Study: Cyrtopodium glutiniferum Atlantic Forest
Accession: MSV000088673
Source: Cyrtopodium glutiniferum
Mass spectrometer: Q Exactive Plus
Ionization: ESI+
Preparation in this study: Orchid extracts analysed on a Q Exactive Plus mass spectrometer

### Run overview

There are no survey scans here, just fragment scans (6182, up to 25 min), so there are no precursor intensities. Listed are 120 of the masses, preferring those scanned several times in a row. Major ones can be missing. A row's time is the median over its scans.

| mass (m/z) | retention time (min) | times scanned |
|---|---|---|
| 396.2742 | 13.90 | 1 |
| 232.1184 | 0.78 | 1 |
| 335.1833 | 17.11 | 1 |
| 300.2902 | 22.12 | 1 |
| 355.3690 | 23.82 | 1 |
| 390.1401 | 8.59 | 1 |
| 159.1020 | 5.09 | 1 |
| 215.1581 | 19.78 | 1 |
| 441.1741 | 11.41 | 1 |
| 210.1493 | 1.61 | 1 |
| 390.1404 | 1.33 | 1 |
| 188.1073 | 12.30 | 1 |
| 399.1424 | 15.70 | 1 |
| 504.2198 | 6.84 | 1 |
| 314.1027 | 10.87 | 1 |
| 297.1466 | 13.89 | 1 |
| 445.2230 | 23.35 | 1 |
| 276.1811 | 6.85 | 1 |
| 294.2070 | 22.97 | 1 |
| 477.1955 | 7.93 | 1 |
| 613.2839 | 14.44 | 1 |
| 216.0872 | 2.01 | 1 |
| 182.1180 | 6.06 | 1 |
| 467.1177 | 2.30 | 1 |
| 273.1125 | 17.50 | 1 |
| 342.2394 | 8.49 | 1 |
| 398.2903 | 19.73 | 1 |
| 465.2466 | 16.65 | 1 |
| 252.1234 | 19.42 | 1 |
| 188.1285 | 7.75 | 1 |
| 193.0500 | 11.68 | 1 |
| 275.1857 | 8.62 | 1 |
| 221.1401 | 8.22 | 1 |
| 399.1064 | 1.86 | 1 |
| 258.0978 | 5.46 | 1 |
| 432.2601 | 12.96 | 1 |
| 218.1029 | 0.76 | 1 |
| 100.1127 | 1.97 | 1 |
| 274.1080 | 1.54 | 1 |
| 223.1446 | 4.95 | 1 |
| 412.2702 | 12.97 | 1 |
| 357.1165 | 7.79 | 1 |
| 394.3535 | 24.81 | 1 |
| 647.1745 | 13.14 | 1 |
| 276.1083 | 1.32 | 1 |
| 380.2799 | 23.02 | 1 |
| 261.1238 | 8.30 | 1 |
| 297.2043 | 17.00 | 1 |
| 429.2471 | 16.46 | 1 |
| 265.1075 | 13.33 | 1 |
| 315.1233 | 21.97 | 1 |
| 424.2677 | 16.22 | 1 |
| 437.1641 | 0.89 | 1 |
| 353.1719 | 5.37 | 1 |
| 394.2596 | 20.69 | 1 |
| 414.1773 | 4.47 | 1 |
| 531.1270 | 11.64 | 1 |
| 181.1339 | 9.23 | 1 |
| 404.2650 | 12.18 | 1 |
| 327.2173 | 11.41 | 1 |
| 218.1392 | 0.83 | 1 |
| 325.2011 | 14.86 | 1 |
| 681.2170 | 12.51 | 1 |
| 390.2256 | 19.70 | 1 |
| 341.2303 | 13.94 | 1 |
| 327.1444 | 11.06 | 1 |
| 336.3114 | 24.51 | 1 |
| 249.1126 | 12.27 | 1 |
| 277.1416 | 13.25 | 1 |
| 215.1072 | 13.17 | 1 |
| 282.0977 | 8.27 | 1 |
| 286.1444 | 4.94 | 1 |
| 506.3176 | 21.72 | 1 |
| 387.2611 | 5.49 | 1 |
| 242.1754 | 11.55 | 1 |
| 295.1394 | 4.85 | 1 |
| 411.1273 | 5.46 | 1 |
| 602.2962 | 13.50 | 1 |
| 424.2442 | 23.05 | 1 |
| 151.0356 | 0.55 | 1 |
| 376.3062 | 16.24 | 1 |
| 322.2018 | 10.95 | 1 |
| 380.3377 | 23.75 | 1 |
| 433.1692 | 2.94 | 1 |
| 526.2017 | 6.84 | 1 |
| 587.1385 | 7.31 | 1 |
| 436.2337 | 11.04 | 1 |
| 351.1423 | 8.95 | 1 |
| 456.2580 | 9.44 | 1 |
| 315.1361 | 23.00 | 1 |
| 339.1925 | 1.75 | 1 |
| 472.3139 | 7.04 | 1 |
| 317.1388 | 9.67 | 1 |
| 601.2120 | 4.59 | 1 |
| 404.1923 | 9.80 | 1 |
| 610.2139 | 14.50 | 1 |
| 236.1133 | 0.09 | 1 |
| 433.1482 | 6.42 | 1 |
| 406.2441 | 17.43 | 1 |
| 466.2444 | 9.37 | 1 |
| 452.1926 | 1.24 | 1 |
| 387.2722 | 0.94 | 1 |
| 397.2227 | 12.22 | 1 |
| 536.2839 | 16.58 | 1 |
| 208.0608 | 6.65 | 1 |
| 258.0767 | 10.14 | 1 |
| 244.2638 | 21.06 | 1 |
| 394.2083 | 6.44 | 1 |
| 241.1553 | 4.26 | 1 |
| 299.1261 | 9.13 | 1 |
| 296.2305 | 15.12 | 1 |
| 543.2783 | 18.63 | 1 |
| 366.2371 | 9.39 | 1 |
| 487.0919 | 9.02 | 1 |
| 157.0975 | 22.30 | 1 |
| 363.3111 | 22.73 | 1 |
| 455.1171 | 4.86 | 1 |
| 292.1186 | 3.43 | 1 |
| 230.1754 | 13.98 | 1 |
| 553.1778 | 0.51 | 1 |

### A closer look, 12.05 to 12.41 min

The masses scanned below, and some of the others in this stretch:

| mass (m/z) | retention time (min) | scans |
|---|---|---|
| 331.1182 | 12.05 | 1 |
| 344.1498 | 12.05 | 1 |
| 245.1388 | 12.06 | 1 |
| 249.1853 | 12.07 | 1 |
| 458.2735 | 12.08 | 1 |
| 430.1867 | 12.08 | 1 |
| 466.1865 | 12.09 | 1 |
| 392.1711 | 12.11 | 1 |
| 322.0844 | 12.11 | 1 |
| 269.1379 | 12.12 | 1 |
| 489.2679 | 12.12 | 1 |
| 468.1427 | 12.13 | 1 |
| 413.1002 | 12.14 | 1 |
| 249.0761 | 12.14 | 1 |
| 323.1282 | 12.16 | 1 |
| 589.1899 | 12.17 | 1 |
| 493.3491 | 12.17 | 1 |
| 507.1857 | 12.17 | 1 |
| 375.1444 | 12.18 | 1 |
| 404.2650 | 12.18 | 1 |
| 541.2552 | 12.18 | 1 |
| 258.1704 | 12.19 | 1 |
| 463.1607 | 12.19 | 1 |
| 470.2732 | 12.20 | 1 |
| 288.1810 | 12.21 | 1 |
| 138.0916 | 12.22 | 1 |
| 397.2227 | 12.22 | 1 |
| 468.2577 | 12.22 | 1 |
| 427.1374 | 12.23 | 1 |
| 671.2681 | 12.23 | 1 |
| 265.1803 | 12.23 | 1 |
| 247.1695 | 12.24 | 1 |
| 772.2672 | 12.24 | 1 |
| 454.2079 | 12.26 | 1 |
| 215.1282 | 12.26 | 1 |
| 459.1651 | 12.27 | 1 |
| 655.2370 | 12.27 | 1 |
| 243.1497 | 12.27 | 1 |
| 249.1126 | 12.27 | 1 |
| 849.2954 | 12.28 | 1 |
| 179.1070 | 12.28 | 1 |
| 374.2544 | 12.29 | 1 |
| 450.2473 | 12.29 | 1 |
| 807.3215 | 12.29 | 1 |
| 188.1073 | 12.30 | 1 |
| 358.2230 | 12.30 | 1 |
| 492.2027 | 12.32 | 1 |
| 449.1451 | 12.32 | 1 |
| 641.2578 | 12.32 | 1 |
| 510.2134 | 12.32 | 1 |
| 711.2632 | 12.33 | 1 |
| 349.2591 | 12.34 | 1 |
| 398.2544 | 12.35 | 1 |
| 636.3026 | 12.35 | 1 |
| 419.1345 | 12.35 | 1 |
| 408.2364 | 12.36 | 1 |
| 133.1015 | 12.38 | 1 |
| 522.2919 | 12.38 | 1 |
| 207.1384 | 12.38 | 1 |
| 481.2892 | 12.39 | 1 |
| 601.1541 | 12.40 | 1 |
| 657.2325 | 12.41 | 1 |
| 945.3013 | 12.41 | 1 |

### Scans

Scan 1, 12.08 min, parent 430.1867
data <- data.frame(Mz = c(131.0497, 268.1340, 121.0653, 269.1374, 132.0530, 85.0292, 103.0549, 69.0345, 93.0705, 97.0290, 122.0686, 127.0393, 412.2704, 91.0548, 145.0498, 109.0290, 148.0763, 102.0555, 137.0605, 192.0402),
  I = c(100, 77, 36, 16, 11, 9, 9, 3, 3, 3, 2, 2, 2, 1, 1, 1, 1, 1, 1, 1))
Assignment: C23H28NO7+; most likely C23H27NO7 as [M+H]+. No structure assigned. Class: Organooxygen compounds.
Possible structures for C23H27NO7 [M+H]+ (probability): O=C(C=Cc1ccccc1)NCCc1ccc(OC2OC(CO)C(O)C(O)C2O)cc1 (in silico) 0.19; none of these 0.81
Annotated peaks: m/z 268.1340 C17H18NO2+; m/z 131.0497 C9H7O+; m/z 121.0653 C8H9O+; m/z 103.0549 C8H7+; m/z 85.0292 C4H5O2+

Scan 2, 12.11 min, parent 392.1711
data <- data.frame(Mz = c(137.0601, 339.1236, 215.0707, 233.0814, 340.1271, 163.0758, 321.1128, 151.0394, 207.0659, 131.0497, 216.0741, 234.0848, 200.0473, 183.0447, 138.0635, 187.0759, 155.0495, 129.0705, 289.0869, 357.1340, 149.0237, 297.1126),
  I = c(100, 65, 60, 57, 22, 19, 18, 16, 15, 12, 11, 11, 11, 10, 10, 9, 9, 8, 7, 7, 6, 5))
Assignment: C20H26NO7+; most likely C20H22O7 as [M+NH4]+. No structure assigned.
Possible structures for C20H22O7 [M+NH4]+ (probability): Hydroxymatairesinol, COc1cc(CC2C(=O)OCC2C(O)c2ccc(O)c(OC)c2)ccc1O 0.12; COc1cc(CC2COC(=O)C2C(O)c2ccc(O)c(OC)c2)ccc1O 0.05; none of these 0.83
Annotated peaks: m/z 339.1236 C20H19O5+; m/z 321.1128 C20H17O4+; m/z 289.0869 C19H13O3+; m/z 233.0814 C13H13O4+; m/z 215.0707 C13H11O3+; m/z 207.0659 C11H11O4+; m/z 200.0473 C12H8O3+•; m/z 187.0759 C12H11O2+; m/z 183.0447 C12H7O2+; m/z 163.0758 C10H11O2+; m/z 155.0495 C11H7O+; m/z 151.0394 C8H7O3+; m/z 149.0237 C8H5O3+; m/z 137.0601 C8H9O2+; m/z 131.0497 C9H7O+; m/z 129.0705 C10H9+

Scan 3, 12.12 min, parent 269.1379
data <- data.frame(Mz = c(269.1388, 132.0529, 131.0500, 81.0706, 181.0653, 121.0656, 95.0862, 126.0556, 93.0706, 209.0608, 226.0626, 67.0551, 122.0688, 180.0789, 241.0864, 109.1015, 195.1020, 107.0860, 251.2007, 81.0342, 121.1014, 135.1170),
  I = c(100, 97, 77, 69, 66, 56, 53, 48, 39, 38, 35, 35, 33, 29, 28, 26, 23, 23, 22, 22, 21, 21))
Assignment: Mass differences fit C6H10O5 to 107.0860. Fragments with one fitting formula: 121.1014 C9H13+, 121.0656 C8H9O+, 109.1015 C8H13+, 107.0860 C8H11+, 95.0862 C7H11+, 93.0706 C7H9+, 81.0706 C6H9+, 81.0342 C5H5O+. Formula: undetermined. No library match.

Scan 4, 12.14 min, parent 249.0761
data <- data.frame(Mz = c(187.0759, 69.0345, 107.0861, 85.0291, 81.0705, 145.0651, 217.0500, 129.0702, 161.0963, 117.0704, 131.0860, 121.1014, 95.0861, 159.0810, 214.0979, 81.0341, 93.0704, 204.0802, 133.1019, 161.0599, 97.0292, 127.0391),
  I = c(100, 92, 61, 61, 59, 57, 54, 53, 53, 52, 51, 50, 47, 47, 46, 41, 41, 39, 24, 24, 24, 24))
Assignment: Composition C13H13O5+; not identified further.
Annotated peaks: m/z 217.0500 C12H9O4+; m/z 187.0759 C12H11O2+; m/z 161.0963 C11H13O+; m/z 161.0599 C10H9O2+; m/z 159.0810 C11H11O+; m/z 145.0651 C10H9O+; m/z 133.1019 C10H13+; m/z 131.0860 C10H11+; m/z 129.0702 C10H9+; m/z 127.0391 C6H7O3+; m/z 117.0704 C9H9+; m/z 97.0292 C5H5O2+; m/z 93.0704 C7H9+; m/z 85.0291 C4H5O2+; m/z 81.0705 C6H9+; m/z 81.0341 C5H5O+; m/z 69.0345 C4H5O+

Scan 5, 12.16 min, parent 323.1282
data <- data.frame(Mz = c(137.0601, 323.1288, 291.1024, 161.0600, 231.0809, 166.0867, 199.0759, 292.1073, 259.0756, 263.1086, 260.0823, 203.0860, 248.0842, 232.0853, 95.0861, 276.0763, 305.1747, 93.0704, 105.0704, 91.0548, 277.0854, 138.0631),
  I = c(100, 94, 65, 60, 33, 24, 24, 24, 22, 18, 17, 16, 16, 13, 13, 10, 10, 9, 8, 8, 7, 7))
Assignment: Composition C20H19O4+; not identified further.
Annotated peaks: m/z 323.1288 precursor; m/z 291.1024 C19H15O3+; m/z 263.1086 C18H15O2+; m/z 248.0842 C17H12O2+•; m/z 231.0809 C17H11O+; m/z 203.0860 C16H11+; m/z 199.0759 C13H11O2+; m/z 161.0600 C10H9O2+; m/z 137.0601 C8H9O2+; m/z 105.0704 C8H9+; m/z 95.0861 C7H11+; m/z 93.0704 C7H9+; m/z 91.0548 C7H7+

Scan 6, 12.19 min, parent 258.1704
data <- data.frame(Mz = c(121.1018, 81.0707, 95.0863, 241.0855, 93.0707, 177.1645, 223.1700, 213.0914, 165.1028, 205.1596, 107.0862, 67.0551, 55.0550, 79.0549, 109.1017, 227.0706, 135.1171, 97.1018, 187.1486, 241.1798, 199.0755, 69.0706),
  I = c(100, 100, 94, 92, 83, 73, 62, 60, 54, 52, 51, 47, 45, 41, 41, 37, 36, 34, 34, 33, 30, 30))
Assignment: Composition C13H24NO4+; not identified further.
Annotated peaks: m/z 135.1171 C10H15+; m/z 121.1018 C9H13+; m/z 109.1017 C8H13+; m/z 107.0862 C8H11+; m/z 97.1018 C7H13+; m/z 95.0863 C7H11+; m/z 93.0707 C7H9+; m/z 81.0707 C6H9+; m/z 79.0549 C6H7+; m/z 69.0706 C5H9+; m/z 67.0551 C5H7+; m/z 55.0550 C4H7+

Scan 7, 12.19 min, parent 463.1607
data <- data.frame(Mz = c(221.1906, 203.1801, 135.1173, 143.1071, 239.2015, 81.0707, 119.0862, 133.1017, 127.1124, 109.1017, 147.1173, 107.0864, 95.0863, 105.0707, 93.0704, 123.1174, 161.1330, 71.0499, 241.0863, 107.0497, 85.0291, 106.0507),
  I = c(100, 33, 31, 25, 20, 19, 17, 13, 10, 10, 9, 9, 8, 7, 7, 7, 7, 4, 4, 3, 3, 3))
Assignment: Formula only (level 4): ion C23H27O10+; adduct uncertain.
Annotated peaks: m/z 203.1801 C15H23+; m/z 161.1330 C12H17+; m/z 147.1173 C11H15+; m/z 143.1071 C8H15O2+; m/z 135.1173 C10H15+; m/z 133.1017 C10H13+; m/z 127.1124 C8H15O+; m/z 123.1174 C9H15+; m/z 119.0862 C9H11+; m/z 109.1017 C8H13+; m/z 107.0864 C8H11+; m/z 105.0707 C8H9+; m/z 95.0863 C7H11+; m/z 93.0704 C7H9+; m/z 81.0707 C6H9+; m/z 71.0499 C4H7O+

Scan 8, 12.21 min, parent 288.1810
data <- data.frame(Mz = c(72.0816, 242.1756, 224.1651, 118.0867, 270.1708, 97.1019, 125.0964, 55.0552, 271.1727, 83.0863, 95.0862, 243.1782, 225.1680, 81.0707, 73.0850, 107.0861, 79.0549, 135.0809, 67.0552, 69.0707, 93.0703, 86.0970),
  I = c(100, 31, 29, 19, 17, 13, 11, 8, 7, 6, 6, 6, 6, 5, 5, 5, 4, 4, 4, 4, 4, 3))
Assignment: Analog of 3-hydroxynonanoyl valine (CCCCCCC(O)CC(=O)NC(C(=O)O)C(C)C); mass difference +13.9793, +O -H2. So [M+H]+ of C14H25NO5. The formula is firmer than the structure.
Annotated peaks: m/z 270.1708 C14H24NO4+; m/z 242.1756 C13H24NO3+; m/z 224.1651 C13H22NO2+; m/z 135.0809 C9H11O+; m/z 125.0964 C8H13O+; m/z 118.0867 C5H12NO2+; m/z 97.1019 C7H13+; m/z 95.0862 C7H11+; m/z 93.0703 C7H9+; m/z 81.0707 C6H9+; m/z 79.0549 C6H7+; m/z 72.0816 C4H10N+; m/z 69.0707 C5H9+; m/z 67.0552 C5H7+; m/z 55.0552 C4H7+

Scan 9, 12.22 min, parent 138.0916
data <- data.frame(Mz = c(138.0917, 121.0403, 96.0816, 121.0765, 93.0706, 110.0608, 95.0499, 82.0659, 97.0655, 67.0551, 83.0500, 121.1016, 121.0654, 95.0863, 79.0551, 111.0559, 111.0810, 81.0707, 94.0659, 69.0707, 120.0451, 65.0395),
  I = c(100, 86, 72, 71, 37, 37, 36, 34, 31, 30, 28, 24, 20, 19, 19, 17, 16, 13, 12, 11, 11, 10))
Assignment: Composition C8H12NO+; not identified further.
Annotated peaks: m/z 138.0917 precursor; m/z 121.0654 C8H9O+; m/z 111.0810 C7H11O+; m/z 110.0608 C6H8NO+; m/z 97.0655 C6H9O+; m/z 96.0816 C6H10N+; m/z 95.0863 C7H11+; m/z 95.0499 C6H7O+; m/z 94.0659 C6H8N+; m/z 93.0706 C7H9+; m/z 83.0500 C5H7O+; m/z 82.0659 C5H8N+; m/z 81.0707 C6H9+; m/z 79.0551 C6H7+; m/z 69.0707 C5H9+; m/z 67.0551 C5H7+; m/z 65.0395 C5H5+

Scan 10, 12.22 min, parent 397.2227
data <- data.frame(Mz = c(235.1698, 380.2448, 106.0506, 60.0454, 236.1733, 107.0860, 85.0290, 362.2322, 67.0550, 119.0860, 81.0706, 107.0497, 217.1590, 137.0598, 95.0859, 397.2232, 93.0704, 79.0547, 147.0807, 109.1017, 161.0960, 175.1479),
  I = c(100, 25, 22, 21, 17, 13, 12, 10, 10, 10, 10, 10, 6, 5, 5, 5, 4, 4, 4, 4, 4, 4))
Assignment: C21H33O7+; most likely C21H32O7 as [M+H]+. No structure assigned. Class: Prenol lipids.
Annotated peaks: m/z 397.2232 precursor; m/z 235.1698 C15H23O2+; m/z 217.1590 C15H21O+; m/z 147.0807 C10H11O+; m/z 137.0598 C8H9O2+; m/z 119.0860 C9H11+; m/z 107.0860 C8H11+; m/z 107.0497 C7H7O+; m/z 95.0859 C7H11+; m/z 93.0704 C7H9+; m/z 85.0290 C4H5O2+; m/z 81.0706 C6H9+; m/z 79.0547 C6H7+; m/z 67.0550 C5H7+

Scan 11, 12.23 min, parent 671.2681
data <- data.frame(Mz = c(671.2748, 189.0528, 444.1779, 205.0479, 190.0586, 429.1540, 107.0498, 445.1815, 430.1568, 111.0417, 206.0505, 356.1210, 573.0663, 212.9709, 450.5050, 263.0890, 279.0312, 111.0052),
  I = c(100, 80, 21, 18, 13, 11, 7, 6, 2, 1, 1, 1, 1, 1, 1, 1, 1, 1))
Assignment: C33H44NaO13+; most likely C33H44O13 as [M+Na]+. No structure assigned.
Annotated peaks: m/z 671.2748 precursor; m/z 444.1779 C22H29NaO8+•; m/z 429.1540 C21H26NaO8+; m/z 205.0479 C9H10NaO4+; m/z 189.0528 C9H10NaO3+; m/z 107.0498 C7H7O+

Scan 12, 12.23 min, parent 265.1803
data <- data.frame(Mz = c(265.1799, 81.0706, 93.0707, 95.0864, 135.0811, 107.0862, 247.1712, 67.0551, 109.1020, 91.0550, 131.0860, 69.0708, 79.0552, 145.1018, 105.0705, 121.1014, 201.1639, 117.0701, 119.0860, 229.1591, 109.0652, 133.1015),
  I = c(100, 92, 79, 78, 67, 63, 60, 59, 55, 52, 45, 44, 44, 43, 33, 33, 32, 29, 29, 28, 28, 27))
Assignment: Composition C16H25O3+; not identified further.
Annotated peaks: m/z 265.1799 precursor; m/z 247.1712 C16H23O2+; m/z 229.1591 C16H21O+; m/z 201.1639 C15H21+; m/z 145.1018 C11H13+; m/z 135.0811 C9H11O+; m/z 133.1015 C10H13+; m/z 131.0860 C10H11+; m/z 121.1014 C9H13+; m/z 119.0860 C9H11+; m/z 117.0701 C9H9+; m/z 109.1020 C8H13+; m/z 109.0652 C7H9O+; m/z 107.0862 C8H11+; m/z 105.0705 C8H9+; m/z 95.0864 C7H11+; m/z 93.0707 C7H9+; m/z 91.0550 C7H7+; m/z 81.0706 C6H9+; m/z 79.0552 C6H7+; m/z 69.0708 C5H9+; m/z 67.0551 C5H7+

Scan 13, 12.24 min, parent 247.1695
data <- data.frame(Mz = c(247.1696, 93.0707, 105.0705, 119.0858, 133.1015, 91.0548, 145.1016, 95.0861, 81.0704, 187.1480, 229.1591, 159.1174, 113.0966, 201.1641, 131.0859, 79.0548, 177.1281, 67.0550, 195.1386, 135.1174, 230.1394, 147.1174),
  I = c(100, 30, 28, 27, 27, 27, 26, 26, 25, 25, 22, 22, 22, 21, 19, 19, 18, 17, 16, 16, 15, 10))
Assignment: Composition C16H23O2+; not identified further.
Annotated peaks: m/z 247.1696 precursor; m/z 229.1591 C16H21O+; m/z 201.1641 C15H21+; m/z 195.1386 C12H19O2+; m/z 177.1281 C12H17O+; m/z 159.1174 C12H15+; m/z 147.1174 C11H15+; m/z 145.1016 C11H13+; m/z 135.1174 C10H15+; m/z 133.1015 C10H13+; m/z 131.0859 C10H11+; m/z 119.0858 C9H11+; m/z 113.0966 C7H13O+; m/z 105.0705 C8H9+; m/z 95.0861 C7H11+; m/z 93.0707 C7H9+; m/z 91.0548 C7H7+; m/z 81.0704 C6H9+; m/z 79.0548 C6H7+; m/z 67.0550 C5H7+

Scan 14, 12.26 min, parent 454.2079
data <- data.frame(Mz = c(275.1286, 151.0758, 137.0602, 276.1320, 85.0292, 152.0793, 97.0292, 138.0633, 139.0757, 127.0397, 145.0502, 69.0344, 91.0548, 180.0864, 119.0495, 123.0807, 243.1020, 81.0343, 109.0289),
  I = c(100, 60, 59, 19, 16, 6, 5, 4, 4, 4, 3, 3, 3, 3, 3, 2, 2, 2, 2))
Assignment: C22H32NO9+; most likely C22H28O9 as [M+NH4]+. No structure assigned. Class: Stilbenes.
Possible structures for C22H28O9 [M+NH4]+ (probability): COc1cc(O)cc(CCc2cc(OC)cc(OC3OC(CO)C(O)C(O)C3O)c2)c1 0.09; COc1cc(CCc2cccc(O)c2OC)cc(OC2OC(CO)C(O)C(O)C2O)c1 (in silico) 0.04; none of these 0.87
Annotated peaks: m/z 275.1286 C16H19O4+; m/z 151.0758 C9H11O2+; m/z 139.0757 C8H11O2+; m/z 137.0602 C8H9O2+; m/z 127.0397 C6H7O3+; m/z 97.0292 C5H5O2+; m/z 85.0292 C4H5O2+

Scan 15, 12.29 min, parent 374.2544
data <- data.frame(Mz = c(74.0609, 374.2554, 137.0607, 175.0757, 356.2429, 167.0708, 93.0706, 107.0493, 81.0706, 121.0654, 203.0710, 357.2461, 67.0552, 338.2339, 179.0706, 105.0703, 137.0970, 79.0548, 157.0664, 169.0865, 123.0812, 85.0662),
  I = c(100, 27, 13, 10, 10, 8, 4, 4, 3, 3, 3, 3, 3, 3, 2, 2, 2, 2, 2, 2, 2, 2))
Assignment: Ion formula probably C19H36NO6+.
Annotated peaks: m/z 374.2554 precursor; m/z 175.0757 C11H11O2+; m/z 167.0708 C9H11O3+; m/z 137.0607 C8H9O2+; m/z 93.0706 C7H9+; m/z 74.0609 C3H8NO+

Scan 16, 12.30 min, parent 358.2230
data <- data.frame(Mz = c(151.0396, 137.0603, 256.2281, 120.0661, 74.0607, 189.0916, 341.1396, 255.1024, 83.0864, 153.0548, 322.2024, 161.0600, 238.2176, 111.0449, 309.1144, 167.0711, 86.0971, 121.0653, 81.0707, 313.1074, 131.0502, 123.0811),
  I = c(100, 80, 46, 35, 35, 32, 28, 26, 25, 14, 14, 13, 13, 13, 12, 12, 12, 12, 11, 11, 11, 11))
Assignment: C18H32NO6+; most likely C18H31NO6 as [M+H]+. No structure assigned.
Annotated peaks: m/z 322.2024 C18H28NO4+; m/z 256.2281 C15H30NO2+; m/z 238.2176 C15H28NO+; m/z 189.0916 C12H13O2+; m/z 167.0711 C9H11O3+; m/z 161.0600 C10H9O2+; m/z 153.0548 C8H9O3+; m/z 151.0396 C8H7O3+; m/z 137.0603 C8H9O2+; m/z 131.0502 C9H7O+; m/z 123.0811 C8H11O+; m/z 121.0653 C8H9O+; m/z 120.0661 C4H10NO3+; m/z 111.0449 C6H7O2+; m/z 86.0971 C5H12N+; m/z 83.0864 C6H11+; m/z 81.0707 C6H9+; m/z 74.0607 C3H8NO+

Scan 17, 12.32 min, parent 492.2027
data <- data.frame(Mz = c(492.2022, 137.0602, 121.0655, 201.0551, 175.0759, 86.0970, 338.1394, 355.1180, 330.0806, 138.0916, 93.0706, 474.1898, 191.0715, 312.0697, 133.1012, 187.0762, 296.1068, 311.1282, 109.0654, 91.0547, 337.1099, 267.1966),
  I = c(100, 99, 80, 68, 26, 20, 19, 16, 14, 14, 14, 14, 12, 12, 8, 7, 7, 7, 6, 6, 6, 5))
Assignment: Composition C28H30NO7+; not identified further.
Annotated peaks: m/z 492.2022 precursor; m/z 338.1394 C20H20NO4+; m/z 337.1099 C20H17O5+; m/z 201.0551 C12H9O3+; m/z 191.0715 C11H11O3+; m/z 187.0762 C12H11O2+; m/z 175.0759 C11H11O2+; m/z 138.0916 C8H12NO+; m/z 137.0602 C8H9O2+; m/z 133.1012 C10H13+; m/z 121.0655 C8H9O+; m/z 109.0654 C7H9O+; m/z 93.0706 C7H9+; m/z 91.0547 C7H7+; m/z 86.0970 C5H12N+

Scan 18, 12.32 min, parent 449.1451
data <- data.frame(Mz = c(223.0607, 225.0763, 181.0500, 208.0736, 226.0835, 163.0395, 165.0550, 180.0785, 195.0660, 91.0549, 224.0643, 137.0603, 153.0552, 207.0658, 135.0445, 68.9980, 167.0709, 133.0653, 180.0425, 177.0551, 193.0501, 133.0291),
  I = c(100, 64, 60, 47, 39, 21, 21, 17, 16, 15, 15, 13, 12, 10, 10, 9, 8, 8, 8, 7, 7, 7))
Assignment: Composition C22H25O10+; not identified further.
Annotated peaks: m/z 225.0763 C11H13O5+; m/z 223.0607 C11H11O5+; m/z 208.0736 C11H12O4+•; m/z 207.0658 C11H11O4+; m/z 195.0660 C10H11O4+; m/z 193.0501 C10H9O4+; m/z 181.0500 C9H9O4+; m/z 180.0785 C10H12O3+•; m/z 177.0551 C10H9O3+; m/z 167.0709 C9H11O3+; m/z 165.0550 C9H9O3+; m/z 163.0395 C9H7O3+; m/z 153.0552 C8H9O3+; m/z 137.0603 C8H9O2+; m/z 135.0445 C8H7O2+; m/z 133.0653 C9H9O+; m/z 133.0291 C8H5O2+; m/z 91.0549 C7H7+; m/z 68.9980 C3HO2+

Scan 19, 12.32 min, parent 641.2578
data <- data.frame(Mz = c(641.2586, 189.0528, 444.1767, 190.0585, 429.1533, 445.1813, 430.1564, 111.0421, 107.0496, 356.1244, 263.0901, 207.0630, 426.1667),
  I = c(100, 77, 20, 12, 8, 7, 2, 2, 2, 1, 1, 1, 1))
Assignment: C32H42NaO12+; most likely C32H42O12 as [M+Na]+. No structure assigned. Class: Dibenzylbutane lignans.
Possible structures for C32H42O12 [M+Na]+ (probability): COc1cc(C(O)C(CO)Oc2c(OC)cc(CC(CO)C(CO)Cc3cc(OC)c(O)c(OC)c3)cc2OC)ccc1O (in silico) 0.19; none of these 0.81
Annotated peaks: m/z 641.2586 precursor; m/z 444.1767 C22H29NaO8+•; m/z 429.1533 C21H26NaO8+; m/z 189.0528 C9H10NaO3+

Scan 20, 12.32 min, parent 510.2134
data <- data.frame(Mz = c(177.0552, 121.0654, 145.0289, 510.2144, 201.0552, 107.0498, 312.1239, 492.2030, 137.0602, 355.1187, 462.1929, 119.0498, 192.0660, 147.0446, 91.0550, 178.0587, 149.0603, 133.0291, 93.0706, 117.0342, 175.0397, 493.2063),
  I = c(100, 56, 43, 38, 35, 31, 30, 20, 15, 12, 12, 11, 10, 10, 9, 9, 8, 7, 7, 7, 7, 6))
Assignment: Composition C28H32NO8+; not identified further. Class: Lignan glycosides.
Annotated peaks: m/z 510.2144 precursor; m/z 492.2030 C28H30NO7+; m/z 462.1929 C27H28NO6+; m/z 355.1187 C20H19O6+; m/z 312.1239 C18H18NO4+; m/z 201.0552 C12H9O3+; m/z 192.0660 C10H10NO3+; m/z 177.0552 C10H9O3+; m/z 175.0397 C10H7O3+; m/z 149.0603 C9H9O2+; m/z 147.0446 C9H7O2+; m/z 145.0289 C9H5O2+; m/z 137.0602 C8H9O2+; m/z 133.0291 C8H5O2+; m/z 121.0654 C8H9O+; m/z 119.0498 C8H7O+; m/z 117.0342 C8H5O+; m/z 107.0498 C7H7O+; m/z 93.0706 C7H9+; m/z 91.0550 C7H7+

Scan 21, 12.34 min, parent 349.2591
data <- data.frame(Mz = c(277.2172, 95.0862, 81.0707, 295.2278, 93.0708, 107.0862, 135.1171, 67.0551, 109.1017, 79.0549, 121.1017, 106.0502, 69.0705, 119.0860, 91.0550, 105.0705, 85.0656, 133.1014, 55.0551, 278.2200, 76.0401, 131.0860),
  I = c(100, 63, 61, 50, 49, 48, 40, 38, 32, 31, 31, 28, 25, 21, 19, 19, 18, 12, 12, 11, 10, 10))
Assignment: C18H37O6+; most likely C18H36O6 as [M+H]+. No structure assigned. Class: Fatty Acyls.
Possible structures for C18H36O6 [M+H]+ (probability): 9,10,12,13-Tetrahydroxyoctadecanoic acid, CCCCCC(O)C(O)CC(O)C(O)CCCCCCCC(=O)O 0.19; O=C(O)CCCCCCCC(O)CCC(O)C(O)CCCCCO (in silico) 0.05; none of these 0.76
Annotated peaks: m/z 295.2278 C18H31O3+; m/z 277.2172 C18H29O2+; m/z 135.1171 C10H15+; m/z 133.1014 C10H13+; m/z 131.0860 C10H11+; m/z 121.1017 C9H13+; m/z 119.0860 C9H11+; m/z 109.1017 C8H13+; m/z 107.0862 C8H11+; m/z 105.0705 C8H9+; m/z 95.0862 C7H11+; m/z 93.0708 C7H9+; m/z 91.0550 C7H7+; m/z 85.0656 C5H9O+; m/z 81.0707 C6H9+; m/z 79.0549 C6H7+; m/z 69.0705 C5H9+; m/z 67.0551 C5H7+; m/z 55.0551 C4H7+

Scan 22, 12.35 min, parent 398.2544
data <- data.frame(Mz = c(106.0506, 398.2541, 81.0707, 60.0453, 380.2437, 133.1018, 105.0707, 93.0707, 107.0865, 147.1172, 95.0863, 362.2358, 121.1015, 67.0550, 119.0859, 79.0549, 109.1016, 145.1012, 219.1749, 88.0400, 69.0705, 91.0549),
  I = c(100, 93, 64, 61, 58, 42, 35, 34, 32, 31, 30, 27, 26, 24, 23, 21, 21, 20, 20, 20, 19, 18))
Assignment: Composition C21H36NO6+; not identified further.
Annotated peaks: m/z 398.2541 precursor; m/z 219.1749 C15H23O+; m/z 147.1172 C11H15+; m/z 145.1012 C11H13+; m/z 133.1018 C10H13+; m/z 121.1015 C9H13+; m/z 119.0859 C9H11+; m/z 109.1016 C8H13+; m/z 107.0865 C8H11+; m/z 106.0506 C3H8NO3+; m/z 105.0707 C8H9+; m/z 95.0863 C7H11+; m/z 93.0707 C7H9+; m/z 91.0549 C7H7+; m/z 88.0400 C3H6NO2+; m/z 81.0707 C6H9+; m/z 79.0549 C6H7+; m/z 69.0705 C5H9+; m/z 67.0550 C5H7+; m/z 60.0453 C2H6NO+

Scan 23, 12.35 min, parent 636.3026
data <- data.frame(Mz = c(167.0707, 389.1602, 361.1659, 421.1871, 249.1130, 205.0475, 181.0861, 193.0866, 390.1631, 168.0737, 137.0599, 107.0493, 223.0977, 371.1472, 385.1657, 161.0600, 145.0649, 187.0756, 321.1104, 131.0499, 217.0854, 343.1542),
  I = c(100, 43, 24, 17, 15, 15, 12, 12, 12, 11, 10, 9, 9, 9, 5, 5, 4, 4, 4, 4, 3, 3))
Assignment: Appears at about the same time as scan 19, and together they fit one molecule, C32H42O12, as [M+Na]+ there and [M+NH4]+ here. That would make the ion C32H46NO12+.
Possible structures for C32H42O12 [M+NH4]+ (probability): COc1cc(C(O)C(CO)Oc2c(OC)cc(CC(CO)C(CO)Cc3cc(OC)c(O)c(OC)c3)cc2OC)ccc1O (in silico) 0.10; none of these 0.90
Annotated peaks: m/z 421.1871 C22H29O8+; m/z 385.1657 C22H25O6+; m/z 361.1659 C20H25O6+; m/z 249.1130 C14H17O4+; m/z 223.0977 C12H15O4+; m/z 193.0866 C11H13O3+; m/z 187.0756 C12H11O2+; m/z 181.0861 C10H13O3+; m/z 167.0707 C9H11O3+; m/z 161.0600 C10H9O2+; m/z 145.0649 C10H9O+; m/z 137.0599 C8H9O2+; m/z 107.0493 C7H7O+

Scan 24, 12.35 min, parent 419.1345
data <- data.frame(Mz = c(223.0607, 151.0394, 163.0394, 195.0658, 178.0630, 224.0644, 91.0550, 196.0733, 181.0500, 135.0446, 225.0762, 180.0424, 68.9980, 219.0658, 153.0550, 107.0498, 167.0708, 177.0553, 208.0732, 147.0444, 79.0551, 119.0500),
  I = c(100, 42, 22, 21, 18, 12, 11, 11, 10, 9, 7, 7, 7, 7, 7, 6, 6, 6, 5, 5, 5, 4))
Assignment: Composition C21H23O9+; not identified further.
Annotated peaks: m/z 225.0762 C11H13O5+; m/z 223.0607 C11H11O5+; m/z 219.0658 C12H11O4+; m/z 196.0733 C10H12O4+•; m/z 195.0658 C10H11O4+; m/z 181.0500 C9H9O4+; m/z 178.0630 C10H10O3+•; m/z 177.0553 C10H9O3+; m/z 167.0708 C9H11O3+; m/z 163.0394 C9H7O3+; m/z 153.0550 C8H9O3+; m/z 151.0394 C8H7O3+; m/z 147.0444 C9H7O2+; m/z 135.0446 C8H7O2+; m/z 119.0500 C8H7O+; m/z 107.0498 C7H7O+; m/z 91.0550 C7H7+; m/z 79.0551 C6H7+; m/z 68.9980 C3HO2+

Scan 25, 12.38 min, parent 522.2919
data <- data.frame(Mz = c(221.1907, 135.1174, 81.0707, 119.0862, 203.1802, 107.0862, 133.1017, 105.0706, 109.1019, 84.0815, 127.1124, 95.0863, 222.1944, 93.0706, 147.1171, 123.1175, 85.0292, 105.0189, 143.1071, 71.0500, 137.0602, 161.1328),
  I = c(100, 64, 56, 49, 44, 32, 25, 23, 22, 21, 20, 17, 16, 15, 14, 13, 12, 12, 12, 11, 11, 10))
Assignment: Composition C24H44NO11+; not identified further.
Annotated peaks: m/z 221.1907 C15H25O+; m/z 203.1802 C15H23+; m/z 161.1328 C12H17+; m/z 147.1171 C11H15+; m/z 143.1071 C8H15O2+; m/z 137.0602 C8H9O2+; m/z 135.1174 C10H15+; m/z 133.1017 C10H13+; m/z 127.1124 C8H15O+; m/z 123.1175 C9H15+; m/z 119.0862 C9H11+; m/z 109.1019 C8H13+; m/z 107.0862 C8H11+; m/z 105.0706 C8H9+; m/z 105.0189 C3H5O4+; m/z 95.0863 C7H11+; m/z 93.0706 C7H9+; m/z 85.0292 C4H5O2+; m/z 81.0707 C6H9+; m/z 71.0500 C4H7O+

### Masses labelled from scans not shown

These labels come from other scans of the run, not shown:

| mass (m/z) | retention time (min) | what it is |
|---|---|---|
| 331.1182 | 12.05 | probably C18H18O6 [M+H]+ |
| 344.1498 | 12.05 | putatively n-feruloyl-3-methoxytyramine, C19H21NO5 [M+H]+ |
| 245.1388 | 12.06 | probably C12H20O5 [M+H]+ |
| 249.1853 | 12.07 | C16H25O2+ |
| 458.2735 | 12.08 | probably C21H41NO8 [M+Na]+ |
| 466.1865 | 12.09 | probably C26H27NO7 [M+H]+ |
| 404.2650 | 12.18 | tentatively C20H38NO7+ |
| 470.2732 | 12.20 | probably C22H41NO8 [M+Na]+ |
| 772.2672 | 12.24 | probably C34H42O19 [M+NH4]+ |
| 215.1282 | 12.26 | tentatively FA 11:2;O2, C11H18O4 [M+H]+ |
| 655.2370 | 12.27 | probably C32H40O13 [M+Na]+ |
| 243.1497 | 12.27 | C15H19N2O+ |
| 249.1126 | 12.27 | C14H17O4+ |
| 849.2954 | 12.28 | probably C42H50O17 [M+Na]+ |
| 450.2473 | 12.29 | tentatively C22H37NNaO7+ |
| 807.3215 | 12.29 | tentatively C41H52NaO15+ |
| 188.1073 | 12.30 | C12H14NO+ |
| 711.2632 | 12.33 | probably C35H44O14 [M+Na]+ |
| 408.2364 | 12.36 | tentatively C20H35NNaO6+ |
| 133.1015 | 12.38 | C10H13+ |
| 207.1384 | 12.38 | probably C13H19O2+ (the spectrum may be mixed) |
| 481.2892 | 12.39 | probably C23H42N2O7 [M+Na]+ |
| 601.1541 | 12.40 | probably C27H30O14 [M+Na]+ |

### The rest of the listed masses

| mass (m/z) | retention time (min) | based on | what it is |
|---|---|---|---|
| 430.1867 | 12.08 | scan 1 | probably C23H27NO7 [M+H]+ |
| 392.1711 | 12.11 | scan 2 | probably C20H22O7 [M+NH4]+ |
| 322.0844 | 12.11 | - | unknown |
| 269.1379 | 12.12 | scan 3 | unknown |
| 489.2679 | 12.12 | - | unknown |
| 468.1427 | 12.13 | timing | probably [M+K]+ of the molecule that gives 430.1867 (C23H27NO7) |
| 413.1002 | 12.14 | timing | probably [M+K]+ of the molecule that gives 392.1711 (C20H22O7) |
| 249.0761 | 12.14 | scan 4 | C13H13O5+ |
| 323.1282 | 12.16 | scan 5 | C20H19O4+ |
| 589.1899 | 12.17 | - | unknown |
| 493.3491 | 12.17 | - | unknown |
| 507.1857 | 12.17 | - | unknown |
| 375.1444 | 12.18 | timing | probably [M+H]+ of the molecule that gives 392.1711 (C20H22O7) |
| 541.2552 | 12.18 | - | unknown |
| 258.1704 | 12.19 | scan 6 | C13H24NO4+ |
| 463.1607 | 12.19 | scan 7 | C23H27O10+ |
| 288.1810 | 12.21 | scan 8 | probably C14H25NO5 [M+H]+ |
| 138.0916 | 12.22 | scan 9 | C8H12NO+ |
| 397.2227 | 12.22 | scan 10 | probably C21H32O7 [M+H]+ |
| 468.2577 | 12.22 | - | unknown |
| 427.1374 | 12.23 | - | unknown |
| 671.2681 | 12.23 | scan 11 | probably C33H44O13 [M+Na]+ |
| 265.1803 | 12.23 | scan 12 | C16H25O3+ |
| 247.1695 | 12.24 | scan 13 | C16H23O2+ |
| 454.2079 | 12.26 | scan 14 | probably C22H28O9 [M+NH4]+ |
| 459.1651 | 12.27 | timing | probably [M+Na]+ of the molecule that gives 454.2079 (C22H28O9) |
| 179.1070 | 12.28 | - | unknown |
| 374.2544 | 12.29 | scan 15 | tentatively C19H36NO6+ |
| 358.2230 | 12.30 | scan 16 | probably C18H31NO6 [M+H]+ |
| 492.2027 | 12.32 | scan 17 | C28H30NO7+ |
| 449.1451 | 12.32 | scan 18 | C22H25O10+ |
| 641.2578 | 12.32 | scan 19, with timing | probably [M+Na]+ of the molecule that gives 636.3026 (C32H42O12) |
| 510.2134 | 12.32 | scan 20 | C28H32NO8+ |
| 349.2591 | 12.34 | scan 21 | probably C18H36O6 [M+H]+ |
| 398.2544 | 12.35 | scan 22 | C21H36NO6+ |
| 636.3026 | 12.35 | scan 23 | probably C32H42O12 [M+NH4]+ |
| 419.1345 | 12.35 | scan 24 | C21H23O9+ |
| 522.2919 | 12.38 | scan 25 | C24H44NO11+ |
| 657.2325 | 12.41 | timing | probably [M+K]+ of the molecule that gives 636.3026 (C32H42O12) |
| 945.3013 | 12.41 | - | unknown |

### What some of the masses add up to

- At 12.08 min, 2 masses probably come from one molecule, C23H27NO7: 430.1867 [M+H]+ and 468.1427 [M+K]+.
- At 12.11 min, 3 masses probably come from one molecule, C20H22O7: 392.1711 [M+NH4]+, 375.1444 [M+H]+ and 413.1002 [M+K]+.
- At 12.26 min, 2 masses probably come from one molecule, C22H28O9: 454.2079 [M+NH4]+ and 459.1651 [M+Na]+.
- At 12.35 min, 3 masses probably come from one molecule, C32H42O12: 636.3026 [M+NH4]+, 641.2578 [M+Na]+ and 657.2325 [M+K]+.